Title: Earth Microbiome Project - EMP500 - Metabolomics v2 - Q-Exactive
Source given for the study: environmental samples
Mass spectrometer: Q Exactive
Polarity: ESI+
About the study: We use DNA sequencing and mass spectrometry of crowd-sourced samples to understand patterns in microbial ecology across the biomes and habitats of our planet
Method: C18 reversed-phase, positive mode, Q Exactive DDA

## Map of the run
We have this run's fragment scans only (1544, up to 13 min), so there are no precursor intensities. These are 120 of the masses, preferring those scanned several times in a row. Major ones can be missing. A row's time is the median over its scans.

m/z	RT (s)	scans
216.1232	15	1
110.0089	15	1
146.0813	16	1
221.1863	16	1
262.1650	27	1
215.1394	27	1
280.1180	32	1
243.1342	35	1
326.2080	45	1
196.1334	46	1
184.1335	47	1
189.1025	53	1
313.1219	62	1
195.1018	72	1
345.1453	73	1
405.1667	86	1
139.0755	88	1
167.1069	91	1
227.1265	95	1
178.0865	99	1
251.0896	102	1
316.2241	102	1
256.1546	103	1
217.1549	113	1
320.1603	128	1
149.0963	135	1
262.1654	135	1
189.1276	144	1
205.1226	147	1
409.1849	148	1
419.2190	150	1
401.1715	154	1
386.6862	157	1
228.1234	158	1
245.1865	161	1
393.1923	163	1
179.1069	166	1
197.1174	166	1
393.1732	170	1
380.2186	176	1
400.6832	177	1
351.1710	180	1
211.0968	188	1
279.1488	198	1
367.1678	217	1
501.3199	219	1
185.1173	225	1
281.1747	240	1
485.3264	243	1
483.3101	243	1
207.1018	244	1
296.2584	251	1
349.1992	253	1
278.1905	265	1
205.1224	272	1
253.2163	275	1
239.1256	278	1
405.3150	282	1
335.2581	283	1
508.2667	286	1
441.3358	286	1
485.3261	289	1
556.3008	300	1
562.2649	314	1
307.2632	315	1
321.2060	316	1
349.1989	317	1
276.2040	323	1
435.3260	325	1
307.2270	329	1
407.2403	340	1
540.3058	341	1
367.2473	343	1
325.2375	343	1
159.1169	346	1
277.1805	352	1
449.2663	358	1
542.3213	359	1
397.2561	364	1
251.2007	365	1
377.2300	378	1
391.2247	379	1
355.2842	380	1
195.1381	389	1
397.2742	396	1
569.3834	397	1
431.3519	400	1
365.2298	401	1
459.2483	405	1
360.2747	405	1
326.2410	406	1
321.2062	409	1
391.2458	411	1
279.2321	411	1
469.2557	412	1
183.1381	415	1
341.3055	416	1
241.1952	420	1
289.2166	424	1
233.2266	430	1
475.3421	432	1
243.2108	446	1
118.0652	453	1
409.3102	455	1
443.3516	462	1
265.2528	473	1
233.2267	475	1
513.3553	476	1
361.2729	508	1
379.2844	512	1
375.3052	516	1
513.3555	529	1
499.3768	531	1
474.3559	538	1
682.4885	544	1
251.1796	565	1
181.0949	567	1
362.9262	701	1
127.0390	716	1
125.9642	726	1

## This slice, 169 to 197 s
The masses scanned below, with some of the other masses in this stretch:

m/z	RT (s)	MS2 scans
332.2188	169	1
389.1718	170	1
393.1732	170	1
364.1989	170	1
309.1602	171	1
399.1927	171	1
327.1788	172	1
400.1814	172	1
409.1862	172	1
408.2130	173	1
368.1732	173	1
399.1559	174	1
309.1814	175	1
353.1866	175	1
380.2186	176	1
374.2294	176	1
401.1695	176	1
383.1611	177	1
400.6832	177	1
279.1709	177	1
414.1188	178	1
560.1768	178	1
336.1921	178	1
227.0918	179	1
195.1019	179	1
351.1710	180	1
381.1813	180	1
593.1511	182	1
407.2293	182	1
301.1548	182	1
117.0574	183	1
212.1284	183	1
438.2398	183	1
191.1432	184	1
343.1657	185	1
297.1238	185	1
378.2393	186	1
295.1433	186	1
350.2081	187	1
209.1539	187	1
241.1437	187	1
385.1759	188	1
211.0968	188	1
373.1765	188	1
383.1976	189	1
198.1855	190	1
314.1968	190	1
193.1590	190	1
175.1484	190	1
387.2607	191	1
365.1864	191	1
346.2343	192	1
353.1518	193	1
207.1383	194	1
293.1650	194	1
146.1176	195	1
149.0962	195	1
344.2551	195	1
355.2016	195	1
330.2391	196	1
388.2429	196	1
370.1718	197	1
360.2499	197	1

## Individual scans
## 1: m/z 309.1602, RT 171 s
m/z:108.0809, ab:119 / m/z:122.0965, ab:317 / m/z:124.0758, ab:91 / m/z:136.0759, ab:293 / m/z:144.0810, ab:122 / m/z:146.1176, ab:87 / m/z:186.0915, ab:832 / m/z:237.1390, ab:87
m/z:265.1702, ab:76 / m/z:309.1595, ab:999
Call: Ion C19H21N2O2+, likely [M+H]+ of C19H20N2O2; structure open. (p = 0.78).
Possible structures for C19H20N2O2 [M+H]+ (probability):
  11% normavacurine-21-one, CC=C1C(=O)N2CCc3c4n(c5ccccc35)C(CO)C1CC42
  3% O=C1OCC=C2CN3CCC45c6ccccc6NC4C1C2CC35
  86% not listed
Fragment ions:
  309.1595: C19H21N2O2+ precursor
  265.1702: C18H21N2+ (CO2 lost)
  237.1390: C16H17N2+ (C3H4O2 lost)
  186.0915: C12H12NO+
  144.0810: C10H10N+
  136.0759: C8H10NO+
  124.0758: C7H10NO+
  122.0965: C8H12N+
  108.0809: C7H10N+

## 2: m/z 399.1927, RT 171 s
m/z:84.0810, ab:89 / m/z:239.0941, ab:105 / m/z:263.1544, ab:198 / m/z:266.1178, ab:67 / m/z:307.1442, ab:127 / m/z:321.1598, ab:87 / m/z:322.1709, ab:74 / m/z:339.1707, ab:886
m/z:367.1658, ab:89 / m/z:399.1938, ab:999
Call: Ion C22H27N2O5+, likely [M+H]+ of C22H26N2O5; structure open. (p = 0.81).
Fragment ions:
  399.1938: C22H27N2O5+ precursor
  367.1658: C21H23N2O4+ (CH4O lost)
  339.1707: C20H23N2O3+ (C2H4O2 lost)
  321.1598: C20H21N2O2+ (C2H6O3 lost)
  307.1442: C19H19N2O2+ (C3H8O3 lost)
  266.1178: C17H16NO2+
  263.1544: C18H19N2+
  239.0941: C15H13NO2+•
  84.0810: C5H10N+

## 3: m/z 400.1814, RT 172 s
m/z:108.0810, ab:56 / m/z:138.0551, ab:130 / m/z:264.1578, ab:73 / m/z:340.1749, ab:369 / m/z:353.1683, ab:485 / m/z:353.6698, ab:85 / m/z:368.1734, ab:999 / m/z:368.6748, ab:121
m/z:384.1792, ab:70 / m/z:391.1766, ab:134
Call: Low-mass fragments fit 138.0551 C7H8NO2+, 108.0810 C7H10N+.

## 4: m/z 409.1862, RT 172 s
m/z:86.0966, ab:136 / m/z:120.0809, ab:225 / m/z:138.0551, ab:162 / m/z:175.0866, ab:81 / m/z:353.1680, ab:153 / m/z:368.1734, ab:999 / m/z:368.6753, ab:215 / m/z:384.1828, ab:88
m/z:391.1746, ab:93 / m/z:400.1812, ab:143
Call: Low-mass fragments fit 138.0551 C7H8NO2+, 120.0809 C8H10N+, 86.0966 C5H12N+. Possible markers: 120.0809 (phenylalanine immonium).

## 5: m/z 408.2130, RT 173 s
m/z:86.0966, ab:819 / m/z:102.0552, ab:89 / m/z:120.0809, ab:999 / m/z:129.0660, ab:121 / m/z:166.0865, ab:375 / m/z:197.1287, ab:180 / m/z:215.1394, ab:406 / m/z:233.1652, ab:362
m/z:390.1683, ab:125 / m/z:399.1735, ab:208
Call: [M+H]+ of C20H29N3O6; a weak lead is Glu-Ile-Phe, CCC(C)C(NC(=O)C(N)CCC(=O)O)C(=O)NC(Cc1ccccc1)C(=O)O or something close to it. (p = 0.52). Class: Polypeptides.
Fragment ions:
  233.1652: C14H21N2O+
  215.1394: C10H19N2O3+
  197.1287: C10H17N2O2+
  166.0865: C9H12NO2+
  129.0660: C5H9N2O2+
  120.0809: C8H10N+
  102.0552: C4H8NO2+
  86.0966: C5H12N+

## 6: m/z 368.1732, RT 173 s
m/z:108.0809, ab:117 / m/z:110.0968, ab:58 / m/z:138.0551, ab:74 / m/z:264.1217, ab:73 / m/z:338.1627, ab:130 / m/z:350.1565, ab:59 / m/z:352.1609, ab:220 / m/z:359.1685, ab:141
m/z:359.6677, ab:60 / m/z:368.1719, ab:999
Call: Losses from the precursor: CH2O to 338.1627. Low-mass fragments fit 138.0551 C7H8NO2+, 110.0968 C7H12N+, 108.0809 C7H10N+.

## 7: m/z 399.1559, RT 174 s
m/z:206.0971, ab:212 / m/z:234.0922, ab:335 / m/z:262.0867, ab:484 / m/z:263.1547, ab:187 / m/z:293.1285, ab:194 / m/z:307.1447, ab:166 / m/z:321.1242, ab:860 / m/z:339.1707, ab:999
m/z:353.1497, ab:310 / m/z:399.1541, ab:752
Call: Ion C21H23N2O6+, likely [M+H]+ of C21H22N2O6; structure open. (p = 0.84).
Fragment ions:
  399.1541: C21H23N2O6+ precursor
  353.1497: C20H21N2O4+ (CH2O2 lost)
  321.1242: C19H17N2O3+ (C2H6O3 lost)
  307.1447: C19H19N2O2+ (C2H4O4 lost)
  293.1285: C18H17N2O2+
  263.1547: C18H19N2+
  262.0867: C17H12NO2+
  234.0922: C16H12NO+
  206.0971: C15H12N+

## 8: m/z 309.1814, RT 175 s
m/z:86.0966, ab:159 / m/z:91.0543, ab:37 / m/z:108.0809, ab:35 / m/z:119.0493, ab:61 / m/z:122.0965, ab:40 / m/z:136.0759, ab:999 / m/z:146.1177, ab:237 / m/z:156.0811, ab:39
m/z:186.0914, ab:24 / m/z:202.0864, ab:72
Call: Level 3: related to the [M+H]+ ion of H-Tyr-Leu-OH, CC(C)CC(NC(=O)C(N)Cc1ccc(O)cc1)C(=O)O, with +CH2 (+14.0157 Da). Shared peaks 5, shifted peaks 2. So [M+H]+ of C16H24N2O4. Most simply one more CH2 (methylated form or homolog), position undetermined. The formula is firmer than the structure.
Fragment ions:
  146.1177: C7H16NO2+
  136.0759: C8H10NO+
  119.0493: C8H7O+
  91.0543: C7H7+
  86.0966: C5H12N+

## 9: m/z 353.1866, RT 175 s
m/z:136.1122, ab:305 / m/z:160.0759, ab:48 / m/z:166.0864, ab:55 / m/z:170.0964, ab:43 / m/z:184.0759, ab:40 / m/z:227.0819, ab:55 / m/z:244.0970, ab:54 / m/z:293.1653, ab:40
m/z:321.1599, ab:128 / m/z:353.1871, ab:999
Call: The ion is C21H25N2O3+. (p = 0.97).
Fragment ions:
  353.1871: C21H25N2O3+ precursor
  321.1599: C20H21N2O2+ (CH4O lost)
  293.1653: C19H21N2O+ (C2H4O2 lost)
  244.0970: C14H14NO3+
  227.0819: C13H11N2O2+
  184.0759: C12H10NO+
  170.0964: C12H12N+
  166.0864: C9H12NO2+
  160.0759: C10H10NO+
  136.1122: C9H14N+

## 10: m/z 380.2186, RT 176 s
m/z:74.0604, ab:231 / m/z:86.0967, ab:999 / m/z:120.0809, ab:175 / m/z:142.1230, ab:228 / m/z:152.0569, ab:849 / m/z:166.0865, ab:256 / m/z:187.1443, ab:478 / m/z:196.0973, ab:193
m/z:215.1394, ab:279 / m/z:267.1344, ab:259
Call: Ion C19H30N3O5+, likely [M+H]+ of C19H29N3O5; structure open. (p = 0.99). Class: Polypeptides.
Possible structures for C19H29N3O5 [M+H]+ (probability):
  49% Ile-Thr-Phe, CCC(C)C(N)C(=O)NC(C(=O)NC(Cc1ccccc1)C(=O)O)C(C)O
  51% not listed
Fragment ions:
  267.1344: C13H19N2O4+
  215.1394: C10H19N2O3+
  196.0973: C10H14NO3+
  187.1443: C9H19N2O2+
  166.0865: C9H12NO2+
  142.1230: C8H16NO+
  120.0809: C8H10N+
  86.0967: C5H12N+
  74.0604: C3H8NO+

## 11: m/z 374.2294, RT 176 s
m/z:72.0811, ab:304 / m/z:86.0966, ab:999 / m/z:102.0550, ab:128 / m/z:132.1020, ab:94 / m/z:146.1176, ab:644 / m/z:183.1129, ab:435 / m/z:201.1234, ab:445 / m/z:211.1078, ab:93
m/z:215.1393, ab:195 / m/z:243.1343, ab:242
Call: Ion C17H32N3O6+, likely [M+H]+ of C17H31N3O6; structure open. (p = 1.00).
Fragment ions:
  243.1343: C11H19N2O4+
  215.1393: C10H19N2O3+
  211.1078: C10H15N2O3+
  201.1234: C9H17N2O3+
  183.1129: C9H15N2O2+
  146.1176: C7H16NO2+
  132.1020: C6H14NO2+
  102.0550: C4H8NO2+
  86.0966: C5H12N+
  72.0811: C4H10N+

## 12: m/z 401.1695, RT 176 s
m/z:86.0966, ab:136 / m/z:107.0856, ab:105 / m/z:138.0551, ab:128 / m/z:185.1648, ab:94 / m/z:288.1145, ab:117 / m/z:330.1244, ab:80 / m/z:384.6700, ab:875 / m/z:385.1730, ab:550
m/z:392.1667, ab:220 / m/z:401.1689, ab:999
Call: Low-mass fragments fit 138.0551 C7H8NO2+, 107.0856 C8H11+, 86.0966 C5H12N+. Possible markers: 86.0966 (leucine or isoleucine immonium).

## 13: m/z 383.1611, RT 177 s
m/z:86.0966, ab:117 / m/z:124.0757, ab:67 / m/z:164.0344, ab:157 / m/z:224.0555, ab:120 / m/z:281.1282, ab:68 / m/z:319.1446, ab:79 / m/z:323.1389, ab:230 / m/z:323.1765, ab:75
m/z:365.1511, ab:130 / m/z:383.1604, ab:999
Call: Ion formula probably C21H23N2O5+. (p = 0.55).
Fragment ions:
  383.1604: C21H23N2O5+ precursor
  323.1389: C19H19N2O3+ (C2H4O2 lost)
  319.1446: C20H19N2O2+ (CH2O2 + H2O lost)
  281.1282: C17H17N2O2+
  224.0555: C10H10NO5+
  164.0344: C8H6NO3+
  124.0757: C7H10NO+
  86.0966: C5H12N+

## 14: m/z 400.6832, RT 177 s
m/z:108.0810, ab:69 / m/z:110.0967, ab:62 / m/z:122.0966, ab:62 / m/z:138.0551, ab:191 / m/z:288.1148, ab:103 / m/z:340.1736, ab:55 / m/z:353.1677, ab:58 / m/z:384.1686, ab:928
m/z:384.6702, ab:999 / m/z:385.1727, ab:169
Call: Low-mass fragments fit 138.0551 C7H8NO2+, 122.0966 C8H12N+, 110.0967 C7H12N+, 108.0810 C7H10N+.

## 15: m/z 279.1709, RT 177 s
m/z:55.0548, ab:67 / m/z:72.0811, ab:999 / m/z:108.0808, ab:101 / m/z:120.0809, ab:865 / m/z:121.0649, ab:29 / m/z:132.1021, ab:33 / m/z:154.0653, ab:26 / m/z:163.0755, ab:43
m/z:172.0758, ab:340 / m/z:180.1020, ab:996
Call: [M+H]+ of C15H22N2O3; a weak lead is COC(=O)C(Cc1ccccc1)NC(=O)C(N)C(C)C or something close to it. (p = 0.58).
Fragment ions:
  180.1020: C10H14NO2+ (C5H9NO lost)
  163.0755: C10H11O2+
  120.0809: C8H10N+
  108.0808: C7H10N+
  72.0811: C4H10N+
  55.0548: C4H7+

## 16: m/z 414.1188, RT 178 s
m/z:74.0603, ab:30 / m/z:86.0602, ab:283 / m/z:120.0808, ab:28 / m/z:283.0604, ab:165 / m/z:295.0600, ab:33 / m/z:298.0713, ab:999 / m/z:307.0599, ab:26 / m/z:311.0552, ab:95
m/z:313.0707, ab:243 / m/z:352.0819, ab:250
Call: Ion formula probably C21H20NO8+. (p = 0.51).
Fragment ions:
  352.0819: C19H14NO6+ (C2H6O2 lost)
  313.0707: C17H13O6+
  311.0552: C17H11O6+
  298.0713: C16H12NO5+
  283.0604: C16H11O5+
  86.0602: C4H8NO+

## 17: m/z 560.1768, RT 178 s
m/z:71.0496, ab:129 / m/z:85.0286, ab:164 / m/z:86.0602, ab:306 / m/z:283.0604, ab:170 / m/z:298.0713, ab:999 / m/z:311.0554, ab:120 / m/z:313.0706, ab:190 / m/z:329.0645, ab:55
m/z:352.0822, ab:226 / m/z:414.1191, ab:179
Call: Ion formula probably C27H30NO12+. (p = 0.81).
Fragment ions:
  414.1191: C21H20NO8+
  352.0822: C19H14NO6+
  313.0706: C17H13O6+
  311.0554: C17H11O6+
  298.0713: C16H12NO5+
  283.0604: C16H11O5+
  86.0602: C4H8NO+
  85.0286: C4H5O2+
  71.0496: C4H7O+

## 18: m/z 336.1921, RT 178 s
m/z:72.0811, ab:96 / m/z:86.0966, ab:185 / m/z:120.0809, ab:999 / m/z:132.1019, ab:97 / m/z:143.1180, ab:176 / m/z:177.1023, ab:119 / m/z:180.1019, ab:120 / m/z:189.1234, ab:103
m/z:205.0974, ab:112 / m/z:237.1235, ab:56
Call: [M+H]+ of C17H25N3O4; a weak lead is Gly-Leu-Phe, CC(C)CC(NC(=O)CN)C(=O)NC(Cc1ccccc1)C(=O)O or something close to it. (p = 0.51).
Possible structures for C17H25N3O4 [M+H]+ (probability):
  29% Gly-Leu-Phe, CC(C)CC(NC(=O)CN)C(=O)NC(Cc1ccccc1)C(=O)O
  5% Gly-Phe-Leu, CC(C)CC(NC(=O)C(Cc1ccccc1)NC(=O)CN)C(=O)O
  5% Gly-Phe-Ile, CCC(C)C(NC(=O)C(Cc1ccccc1)NC(=O)CN)C(=O)O
  5% Gly-Ile-Phe, CCC(C)C(NC(=O)CN)C(=O)NC(Cc1ccccc1)C(=O)O
  56% not listed
Fragment ions:
  237.1235: C12H17N2O3+ (C5H9NO lost)
  205.0974: C11H13N2O2+
  189.1234: C8H17N2O3+
  180.1019: C10H14NO2+
  177.1023: C10H13N2O+
  143.1180: C7H15N2O+
  132.1019: C6H14NO2+
  120.0809: C8H10N+
  86.0966: C5H12N+
  72.0811: C4H10N+

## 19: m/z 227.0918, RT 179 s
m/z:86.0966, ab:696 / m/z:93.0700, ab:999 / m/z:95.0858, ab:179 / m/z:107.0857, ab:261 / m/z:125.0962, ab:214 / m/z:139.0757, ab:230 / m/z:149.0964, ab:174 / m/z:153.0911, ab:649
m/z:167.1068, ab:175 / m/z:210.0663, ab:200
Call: Losses from the precursor: NH3 to 210.0663, C2H2O3 to 153.0911. Low-mass fragments fit 153.0911 C9H13O2+, 149.0964 C10H13O+, 139.0757 C8H11O2+, 125.0962 C8H13O+, 107.0857 C8H11+, 95.0858 C7H11+, 93.0700 C7H9+.

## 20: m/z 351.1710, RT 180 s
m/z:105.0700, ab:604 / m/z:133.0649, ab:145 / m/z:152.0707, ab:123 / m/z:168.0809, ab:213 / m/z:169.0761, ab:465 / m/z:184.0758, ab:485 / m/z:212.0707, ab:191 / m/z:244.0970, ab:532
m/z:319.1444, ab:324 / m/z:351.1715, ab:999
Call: Losses from the precursor: CH4O to 319.1444. Formula candidates: C21H23N2O3+ 0.53. Top candidate: [M+H]+ of C21H22N2O3. If C21H23N2O3+: assigned ions: 319.1444 C20H19N2O2+, 244.0970 C14H14NO3+, 212.0707 C13H10NO2+, 184.0758 C12H10NO+, 169.0761 C11H9N2+, 168.0809 C12H10N+, 152.0707 C8H10NO2+, 133.0649 C9H9O+, 105.0700 C8H9+.

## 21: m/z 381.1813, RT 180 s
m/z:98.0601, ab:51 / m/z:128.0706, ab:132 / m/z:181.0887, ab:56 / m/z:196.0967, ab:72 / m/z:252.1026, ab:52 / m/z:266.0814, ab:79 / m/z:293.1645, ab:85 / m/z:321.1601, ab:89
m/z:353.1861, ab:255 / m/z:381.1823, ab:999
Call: Ion C22H25N2O4+, likely [M+H]+ of C22H24N2O4; structure open. (p = 0.77).
Fragment ions:
  381.1823: C22H25N2O4+ precursor
  353.1861: C21H25N2O3+ (CO lost)
  321.1601: C20H21N2O2+ (C2H4O2 lost)
  293.1645: C19H21N2O+ (C3H4O3 lost)
  266.0814: C16H12NO3+
  252.1026: C16H14NO2+
  196.0967: C10H14NO3+
  181.0887: C13H11N+•
  128.0706: C6H10NO2+
  98.0601: C5H8NO+

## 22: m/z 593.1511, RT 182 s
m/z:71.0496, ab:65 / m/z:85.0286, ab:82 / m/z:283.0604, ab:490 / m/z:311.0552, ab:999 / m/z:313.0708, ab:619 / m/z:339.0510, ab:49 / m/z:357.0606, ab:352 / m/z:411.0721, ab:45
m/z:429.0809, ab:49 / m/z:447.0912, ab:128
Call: Ion C27H29O15+, likely [M+H]+ of C27H28O15; structure open. (p = 0.98). Class: Flavonoids.
Fragment ions:
  447.0912: C21H19O11+
  429.0809: C21H17O10+
  411.0721: C21H15O9+
  357.0606: C18H13O8+
  339.0510: C18H11O7+
  313.0708: C17H13O6+
  311.0552: C17H11O6+
  283.0604: C16H11O5+
  85.0286: C4H5O2+
  71.0496: C4H7O+

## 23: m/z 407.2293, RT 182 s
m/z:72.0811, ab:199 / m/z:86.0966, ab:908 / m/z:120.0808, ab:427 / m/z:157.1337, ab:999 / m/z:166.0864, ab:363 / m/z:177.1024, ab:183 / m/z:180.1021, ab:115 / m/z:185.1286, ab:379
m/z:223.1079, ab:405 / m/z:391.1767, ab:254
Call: Ion C20H31N4O5+, likely [M+H]+ of C20H30N4O5; structure open. (p = 1.00). Class: Polypeptides.
Possible structures for C20H30N4O5 [M+H]+ (probability):
  15% CC(C)CC(NC(=O)C(C)N)C(=O)NCC(=O)NC(Cc1ccccc1)C(=O)O (in silico)
  85% not listed
Fragment ions:
  223.1079: C11H15N2O3+
  185.1286: C9H17N2O2+
  180.1021: C10H14NO2+
  177.1024: C10H13N2O+
  166.0864: C9H12NO2+
  157.1337: C8H17N2O+
  120.0808: C8H10N+
  86.0966: C5H12N+
  72.0811: C4H10N+

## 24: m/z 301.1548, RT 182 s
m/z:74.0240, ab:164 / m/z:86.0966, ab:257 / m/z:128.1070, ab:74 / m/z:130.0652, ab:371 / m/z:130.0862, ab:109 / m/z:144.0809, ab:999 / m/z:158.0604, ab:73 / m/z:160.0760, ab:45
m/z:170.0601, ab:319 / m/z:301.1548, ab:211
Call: The ion is C17H21N2O3+. (p = 0.99).
Fragment ions:
  301.1548: C17H21N2O3+ precursor
  170.0601: C11H8NO+
  160.0760: C10H10NO+
  158.0604: C10H8NO+
  144.0809: C10H10N+
  130.0862: C6H12NO2+
  130.0652: C9H8N+
  128.1070: C7H14NO+
  86.0966: C5H12N+
  74.0240: C2H4NO2+

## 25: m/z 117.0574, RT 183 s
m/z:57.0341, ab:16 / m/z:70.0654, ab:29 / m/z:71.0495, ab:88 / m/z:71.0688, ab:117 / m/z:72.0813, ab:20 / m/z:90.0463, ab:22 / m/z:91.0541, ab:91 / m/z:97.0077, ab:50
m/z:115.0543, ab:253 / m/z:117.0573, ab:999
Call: Unknown.

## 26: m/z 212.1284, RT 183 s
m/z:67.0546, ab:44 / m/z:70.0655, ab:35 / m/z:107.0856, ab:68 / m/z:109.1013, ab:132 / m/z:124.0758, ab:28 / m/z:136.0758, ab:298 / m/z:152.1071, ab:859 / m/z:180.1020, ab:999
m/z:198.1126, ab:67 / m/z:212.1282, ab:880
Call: Ion C11H18NO3+, likely [M+H]+ of C11H17NO3; structure open. (p = 0.73).
Fragment ions:
  212.1282: C11H18NO3+ precursor
  198.1126: C10H16NO3+ (CH2 lost)
  180.1020: C10H14NO2+ (CH4O lost)
  152.1071: C9H14NO+ (C2H4O2 lost)
  136.0758: C8H10NO+ (C3H8O2 lost)
  109.1013: C8H13+
  107.0856: C8H11+
  67.0546: C5H7+

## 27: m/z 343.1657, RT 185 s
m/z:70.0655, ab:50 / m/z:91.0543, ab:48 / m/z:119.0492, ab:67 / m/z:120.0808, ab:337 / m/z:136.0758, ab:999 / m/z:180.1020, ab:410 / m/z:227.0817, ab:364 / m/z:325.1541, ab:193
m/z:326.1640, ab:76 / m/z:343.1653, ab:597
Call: Ion C19H23N2O4+, likely [M+H]+ of C19H22N2O4; structure open. (p = 0.99). Class: Carboxylic acids and derivatives.
Possible structures for C19H22N2O4 [M+H]+ (probability):
  16% COC(=O)C(Cc1ccccc1)NC(=O)C(N)Cc1ccc(O)cc1 (in silico)
  84% not listed
Fragment ions:
  343.1653: C19H23N2O4+ precursor
  325.1541: C19H21N2O3+ (H2O lost)
  227.0817: C13H11N2O2+
  180.1020: C10H14NO2+
  136.0758: C8H10NO+
  120.0808: C8H10N+
  119.0492: C8H7O+
  91.0543: C7H7+
  70.0655: C4H8N+

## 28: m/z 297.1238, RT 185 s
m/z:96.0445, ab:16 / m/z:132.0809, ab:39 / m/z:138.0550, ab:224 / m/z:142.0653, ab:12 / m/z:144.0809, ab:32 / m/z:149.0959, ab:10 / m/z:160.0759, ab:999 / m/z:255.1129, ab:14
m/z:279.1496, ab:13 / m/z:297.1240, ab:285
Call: The ion is C17H17N2O3+. (p = 0.98).
Fragment ions:
  297.1240: C17H17N2O3+ precursor
  160.0759: C10H10NO+
  138.0550: C7H8NO2+

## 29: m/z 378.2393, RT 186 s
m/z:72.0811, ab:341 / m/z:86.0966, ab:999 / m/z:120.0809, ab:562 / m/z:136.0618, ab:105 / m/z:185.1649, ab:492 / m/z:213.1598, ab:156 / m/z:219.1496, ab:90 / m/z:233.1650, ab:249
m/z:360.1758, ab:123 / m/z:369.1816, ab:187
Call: Ion C20H32N3O4+, likely [M+H]+ of C20H31N3O4; structure open. (p = 0.96). Class: Polypeptides.
Possible structures for C20H31N3O4 [M+H]+ (probability):
  19% Val-Leu-Phe, CC(C)CC(NC(=O)C(N)C(C)C)C(=O)NC(Cc1ccccc1)C(=O)O
  8% Val-Ile-Phe, CCC(C)C(NC(=O)C(N)C(C)C)C(=O)NC(Cc1ccccc1)C(=O)O
  73% not listed
Fragment ions:
  233.1650: C14H21N2O+
  219.1496: C13H19N2O+
  213.1598: C11H21N2O2+
  185.1649: C10H21N2O+
  120.0809: C8H10N+
  86.0966: C5H12N+
  72.0811: C4H10N+

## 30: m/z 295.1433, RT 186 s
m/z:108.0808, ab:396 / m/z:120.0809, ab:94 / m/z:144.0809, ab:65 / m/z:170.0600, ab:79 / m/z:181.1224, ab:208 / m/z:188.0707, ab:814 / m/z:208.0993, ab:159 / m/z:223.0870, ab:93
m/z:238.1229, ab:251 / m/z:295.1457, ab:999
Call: Ion C18H19N2O2+, likely [M+H]+ of C18H18N2O2; structure open. This scan alone may not settle the call. (p = 0.79).
Possible structures for C18H18N2O2 [M+H]+ (probability):
  16% O=C(CNCCc1ccc(O)cc1)c1c[nH]c2ccccc12 (in silico)
  84% not listed
Fragment ions:
  295.1457: C18H19N2O2+ precursor
  238.1229: C16H16NO+ (C2H3NO lost)
  223.0870: C14H11N2O+ (C4H8O lost)
  208.0993: C14H12N2+•
  188.0707: C11H10NO2+
  170.0600: C11H8NO+
  144.0809: C10H10N+
  120.0809: C8H10N+
  108.0808: C7H10N+

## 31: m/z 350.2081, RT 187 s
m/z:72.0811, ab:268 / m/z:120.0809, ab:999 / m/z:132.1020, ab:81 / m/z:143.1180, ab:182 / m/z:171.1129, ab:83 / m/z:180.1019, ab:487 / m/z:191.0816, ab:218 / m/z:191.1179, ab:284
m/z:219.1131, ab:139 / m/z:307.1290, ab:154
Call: Ion C18H28N3O4+, likely [M+H]+ of C18H27N3O4; structure open. (p = 0.97). Class: Polypeptides.
Fragment ions:
  219.1131: C12H15N2O2+
  191.1179: C11H15N2O+
  191.0816: C10H11N2O2+
  180.1019: C10H14NO2+
  171.1129: C8H15N2O2+
  143.1180: C7H15N2O+
  132.1020: C6H14NO2+
  120.0809: C8H10N+
  72.0811: C4H10N+

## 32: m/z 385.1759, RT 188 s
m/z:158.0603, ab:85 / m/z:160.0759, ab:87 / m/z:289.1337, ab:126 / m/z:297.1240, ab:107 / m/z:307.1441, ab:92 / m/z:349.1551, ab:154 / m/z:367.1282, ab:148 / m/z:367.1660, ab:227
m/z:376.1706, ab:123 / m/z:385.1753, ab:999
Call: Ion C21H25N2O5+, likely [M+H]+ of C21H24N2O5; structure open. (p = 0.94).
Fragment ions:
  385.1753: C21H25N2O5+ precursor
  367.1660: C21H23N2O4+ (H2O lost)
  349.1551: C21H21N2O3+ (2 H2O lost)
  307.1441: C19H19N2O2+ (C2H6O3 lost)
  297.1240: C17H17N2O3+ (C4H8O2 lost)
  289.1337: C19H17N2O+
  160.0759: C10H10NO+
  158.0603: C10H8NO+

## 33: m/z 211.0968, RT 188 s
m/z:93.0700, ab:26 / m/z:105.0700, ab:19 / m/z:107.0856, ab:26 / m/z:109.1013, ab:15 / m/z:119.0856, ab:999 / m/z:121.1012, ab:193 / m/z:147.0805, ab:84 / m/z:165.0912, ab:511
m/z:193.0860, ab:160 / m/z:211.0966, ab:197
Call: Ion C11H15O4+, likely [M+H]+ of C11H14O4; structure open. (p = 0.98).
Fragment ions:
  211.0966: C11H15O4+ precursor
  193.0860: C11H13O3+ (H2O lost)
  165.0912: C10H13O2+ (CH2O2 lost)
  147.0805: C10H11O+ (CH2O2 + H2O lost)
  119.0856: C9H11+ (C2H4O4 lost)

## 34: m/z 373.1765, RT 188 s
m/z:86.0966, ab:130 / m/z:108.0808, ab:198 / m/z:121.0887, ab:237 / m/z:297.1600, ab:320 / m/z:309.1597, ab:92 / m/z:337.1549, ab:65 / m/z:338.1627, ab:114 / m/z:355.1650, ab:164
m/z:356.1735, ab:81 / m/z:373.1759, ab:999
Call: Ion formula probably C20H25N2O5+. (p = 0.70).
Fragment ions:
  373.1759: C20H25N2O5+ precursor
  356.1735: C20H24N2O4+•
  355.1650: C20H23N2O4+ (H2O lost)
  338.1627: C20H22N2O3+•
  337.1549: C20H21N2O3+ (2 H2O lost)
  309.1597: C19H21N2O2+ (CH2O2 + H2O lost)
  297.1600: C18H21N2O2+ (C2H4O3 lost)
  108.0808: C7H10N+
  86.0966: C5H12N+

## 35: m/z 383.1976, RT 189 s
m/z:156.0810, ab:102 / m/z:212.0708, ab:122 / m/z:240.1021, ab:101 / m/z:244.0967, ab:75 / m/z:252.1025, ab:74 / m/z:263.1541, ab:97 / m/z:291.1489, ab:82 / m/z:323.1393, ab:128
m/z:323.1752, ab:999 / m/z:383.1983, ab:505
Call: Ion formula probably C22H27N2O4+. This ion alone may not settle the call. (p = 0.54).
Fragment ions:
  383.1983: C22H27N2O4+ precursor
  323.1752: C20H23N2O2+ (C2H4O2 lost)
  323.1393: C19H19N2O3+ (C3H8O lost)
  291.1489: C19H19N2O+ (C3H8O3 lost)
  263.1541: C18H19N2+
  252.1025: C16H14NO2+
  244.0967: C14H14NO3+
  240.1021: C15H14NO2+
  212.0708: C13H10NO2+
  156.0810: C11H10N+

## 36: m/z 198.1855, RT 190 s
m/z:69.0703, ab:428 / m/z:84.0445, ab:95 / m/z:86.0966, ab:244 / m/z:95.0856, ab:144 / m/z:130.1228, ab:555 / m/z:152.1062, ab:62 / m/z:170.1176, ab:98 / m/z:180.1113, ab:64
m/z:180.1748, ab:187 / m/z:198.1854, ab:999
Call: Ion C12H24NO+, likely [M+H]+ of C12H23NO; structure open. (p = 0.84).
Fragment ions:
  198.1854: C12H24NO+ precursor
  180.1748: C12H22N+ (H2O lost)
  130.1228: C7H16NO+ (C5H8 lost)
  95.0856: C7H11+
  86.0966: C5H12N+
  84.0445: C4H6NO+
  69.0703: C5H9+

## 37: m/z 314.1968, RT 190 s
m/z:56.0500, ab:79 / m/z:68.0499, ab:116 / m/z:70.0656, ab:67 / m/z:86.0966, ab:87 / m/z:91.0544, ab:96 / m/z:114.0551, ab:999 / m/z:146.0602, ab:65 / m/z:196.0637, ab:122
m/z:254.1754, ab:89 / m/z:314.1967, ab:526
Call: Ion formula probably C16H28NO5+. (p = 0.53).
Fragment ions:
  314.1967: C16H28NO5+ precursor
  254.1754: C14H24NO3+ (C2H4O2 lost)
  146.0602: C9H8NO+
  114.0551: C5H8NO2+
  91.0544: C7H7+
  86.0966: C5H12N+
  70.0656: C4H8N+
  68.0499: C4H6N+
  56.0500: C3H6N+

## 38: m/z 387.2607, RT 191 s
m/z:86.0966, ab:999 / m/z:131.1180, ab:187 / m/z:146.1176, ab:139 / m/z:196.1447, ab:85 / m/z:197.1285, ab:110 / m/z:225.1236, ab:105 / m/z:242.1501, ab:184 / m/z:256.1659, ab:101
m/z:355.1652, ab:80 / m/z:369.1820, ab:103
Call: Ion C18H35N4O5+, likely [M+H]+ of C18H34N4O5; structure open. (p = 0.93).
Fragment ions:
  256.1659: C12H22N3O3+
  242.1501: C11H20N3O3+
  225.1236: C11H17N2O3+
  197.1285: C10H17N2O2+
  196.1447: C10H18N3O+
  146.1176: C7H16NO2+
  131.1180: C6H15N2O+
  86.0966: C5H12N+

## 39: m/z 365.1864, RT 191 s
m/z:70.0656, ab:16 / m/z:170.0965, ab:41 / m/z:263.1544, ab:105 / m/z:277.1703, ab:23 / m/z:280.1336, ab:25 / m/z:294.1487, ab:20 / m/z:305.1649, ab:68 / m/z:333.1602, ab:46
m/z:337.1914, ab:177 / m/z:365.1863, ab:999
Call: Ion formula probably C22H25N2O3+. (p = 0.82).
Possible structures (probability):
  17% CC=C1C[N+]2(C)CCC34C(=Nc5ccccc53)C2CC1C4(C=O)C(=O)OC as [M]+ (in silico)
  4% CC=CC12CCN3CCC4(C(=Nc5ccccc54)C3C1)C2(C=O)C(=O)OC as [M+H]+
  79% not listed
Fragment ions:
  365.1863: C22H25N2O3+ precursor
  337.1914: C21H25N2O2+ (CO lost)
  333.1602: C21H21N2O2+ (CH4O lost)
  305.1649: C20H21N2O+ (C2H4O2 lost)
  294.1487: C19H20NO2+ (C3H5NO lost)
  280.1336: C18H18NO2+ (C4H7NO lost)
  277.1703: C19H21N2+ (C3H4O3 lost)
  263.1544: C18H19N2+
  170.0965: C12H12N+
  70.0656: C4H8N+

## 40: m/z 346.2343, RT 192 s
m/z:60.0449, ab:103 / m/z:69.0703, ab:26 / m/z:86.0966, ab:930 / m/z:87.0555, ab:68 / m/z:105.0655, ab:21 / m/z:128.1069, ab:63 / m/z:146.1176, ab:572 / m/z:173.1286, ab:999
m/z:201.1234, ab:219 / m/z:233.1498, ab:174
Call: Ion C16H32N3O5+, likely [M+H]+ of C16H31N3O5; structure open. (p = 0.99).
Fragment ions:
  233.1498: C10H21N2O4+
  201.1234: C9H17N2O3+
  173.1286: C8H17N2O2+
  146.1176: C7H16NO2+
  128.1069: C7H14NO+
  87.0555: C3H7N2O+
  86.0966: C5H12N+
  60.0449: C2H6NO+

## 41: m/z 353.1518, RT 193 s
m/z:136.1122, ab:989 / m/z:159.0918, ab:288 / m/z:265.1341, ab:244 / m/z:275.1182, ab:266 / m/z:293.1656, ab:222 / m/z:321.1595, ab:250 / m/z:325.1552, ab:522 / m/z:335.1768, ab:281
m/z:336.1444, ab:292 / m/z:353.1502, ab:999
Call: Low-mass fragments fit 159.0918 C10H11N2+, 136.1122 C9H14N+. Possible markers: 159.0918 (tryptophan immonium).

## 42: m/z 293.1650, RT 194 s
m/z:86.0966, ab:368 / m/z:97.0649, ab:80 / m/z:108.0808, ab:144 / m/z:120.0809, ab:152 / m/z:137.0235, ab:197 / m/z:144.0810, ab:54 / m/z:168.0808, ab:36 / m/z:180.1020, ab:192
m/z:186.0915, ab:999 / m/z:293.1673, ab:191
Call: The ion is C19H21N2O+. (p = 0.98).
Fragment ions:
  293.1673: C19H21N2O+ precursor
  186.0915: C12H12NO+
  144.0810: C10H10N+
  120.0809: C8H10N+
  108.0808: C7H10N+
  97.0649: C6H9O+
  86.0966: C5H12N+

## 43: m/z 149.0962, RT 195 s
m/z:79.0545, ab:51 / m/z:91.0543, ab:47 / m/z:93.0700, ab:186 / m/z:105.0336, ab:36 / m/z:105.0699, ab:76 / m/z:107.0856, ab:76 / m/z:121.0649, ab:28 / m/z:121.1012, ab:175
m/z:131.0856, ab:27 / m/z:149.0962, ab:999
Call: The ion is C10H13O+. (p = 1.00).
Fragment ions:
  149.0962: C10H13O+ precursor
  131.0856: C10H11+ (H2O lost)
  121.0649: C8H9O+ (C2H4 lost)
  107.0856: C8H11+ (C2H2O lost)
  105.0699: C8H9+ (C2H4O lost)
  105.0336: C7H5O+ (C3H8 lost)
  93.0700: C7H9+ (C3H4O lost)
  91.0543: C7H7+ (C3H6O lost)
  79.0545: C6H7+ (C4H6O lost)

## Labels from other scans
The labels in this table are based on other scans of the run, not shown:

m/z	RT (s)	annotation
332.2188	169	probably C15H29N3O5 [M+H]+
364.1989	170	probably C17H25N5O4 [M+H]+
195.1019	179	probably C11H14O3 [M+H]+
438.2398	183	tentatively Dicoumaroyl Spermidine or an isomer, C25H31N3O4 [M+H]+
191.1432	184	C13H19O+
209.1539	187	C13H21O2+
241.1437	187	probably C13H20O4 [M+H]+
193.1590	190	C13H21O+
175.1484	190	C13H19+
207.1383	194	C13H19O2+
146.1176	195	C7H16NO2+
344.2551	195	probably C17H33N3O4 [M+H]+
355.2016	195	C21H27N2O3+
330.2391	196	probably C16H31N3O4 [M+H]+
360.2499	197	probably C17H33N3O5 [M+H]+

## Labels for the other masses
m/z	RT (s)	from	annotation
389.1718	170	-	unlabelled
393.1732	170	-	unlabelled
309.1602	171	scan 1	probably C19H20N2O2 [M+H]+
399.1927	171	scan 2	probably C22H26N2O5 [M+H]+
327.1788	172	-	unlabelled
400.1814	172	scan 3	unlabelled
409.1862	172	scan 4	unlabelled
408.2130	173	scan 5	tentatively Glu-Ile-Phe or an isomer, C20H29N3O6 [M+H]+
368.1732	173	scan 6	unlabelled
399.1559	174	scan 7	probably C21H22N2O6 [M+H]+
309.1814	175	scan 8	probably C16H24N2O4 [M+H]+
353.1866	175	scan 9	C21H25N2O3+
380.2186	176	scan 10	probably C19H29N3O5 [M+H]+
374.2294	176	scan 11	probably C17H31N3O6 [M+H]+
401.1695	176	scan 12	unlabelled
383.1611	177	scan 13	tentatively C21H23N2O5+
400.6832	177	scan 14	unlabelled
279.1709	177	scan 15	tentatively COC(=O)C(Cc1ccccc1)NC(=O)C(N)C(C)C or an isomer, C15H22N2O3 [M+H]+
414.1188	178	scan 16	tentatively C21H20NO8+
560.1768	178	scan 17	tentatively C27H30NO12+
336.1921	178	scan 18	tentatively Gly-Leu-Phe or an isomer, C17H25N3O4 [M+H]+
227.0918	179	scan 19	unlabelled
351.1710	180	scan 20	unlabelled
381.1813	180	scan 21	probably C22H24N2O4 [M+H]+
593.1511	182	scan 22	probably C27H28O15 [M+H]+
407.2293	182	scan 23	probably C20H30N4O5 [M+H]+
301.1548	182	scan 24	C17H21N2O3+
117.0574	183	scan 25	unlabelled
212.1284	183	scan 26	probably C11H17NO3 [M+H]+
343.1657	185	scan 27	probably C19H22N2O4 [M+H]+
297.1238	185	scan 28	C17H17N2O3+
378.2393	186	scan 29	probably C20H31N3O4 [M+H]+
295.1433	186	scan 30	probably C18H18N2O2 [M+H]+
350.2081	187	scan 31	probably C18H27N3O4 [M+H]+
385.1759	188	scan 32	probably C21H24N2O5 [M+H]+
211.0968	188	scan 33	probably C11H14O4 [M+H]+
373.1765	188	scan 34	tentatively C20H25N2O5+
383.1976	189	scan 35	tentatively C22H27N2O4+
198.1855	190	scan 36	probably C12H23NO [M+H]+
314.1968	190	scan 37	tentatively C16H28NO5+
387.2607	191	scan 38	probably C18H34N4O5 [M+H]+
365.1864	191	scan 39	tentatively C22H25N2O3+
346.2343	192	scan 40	probably C16H31N3O5 [M+H]+
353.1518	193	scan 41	unlabelled
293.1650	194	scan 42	C19H21N2O+
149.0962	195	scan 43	C10H13O+
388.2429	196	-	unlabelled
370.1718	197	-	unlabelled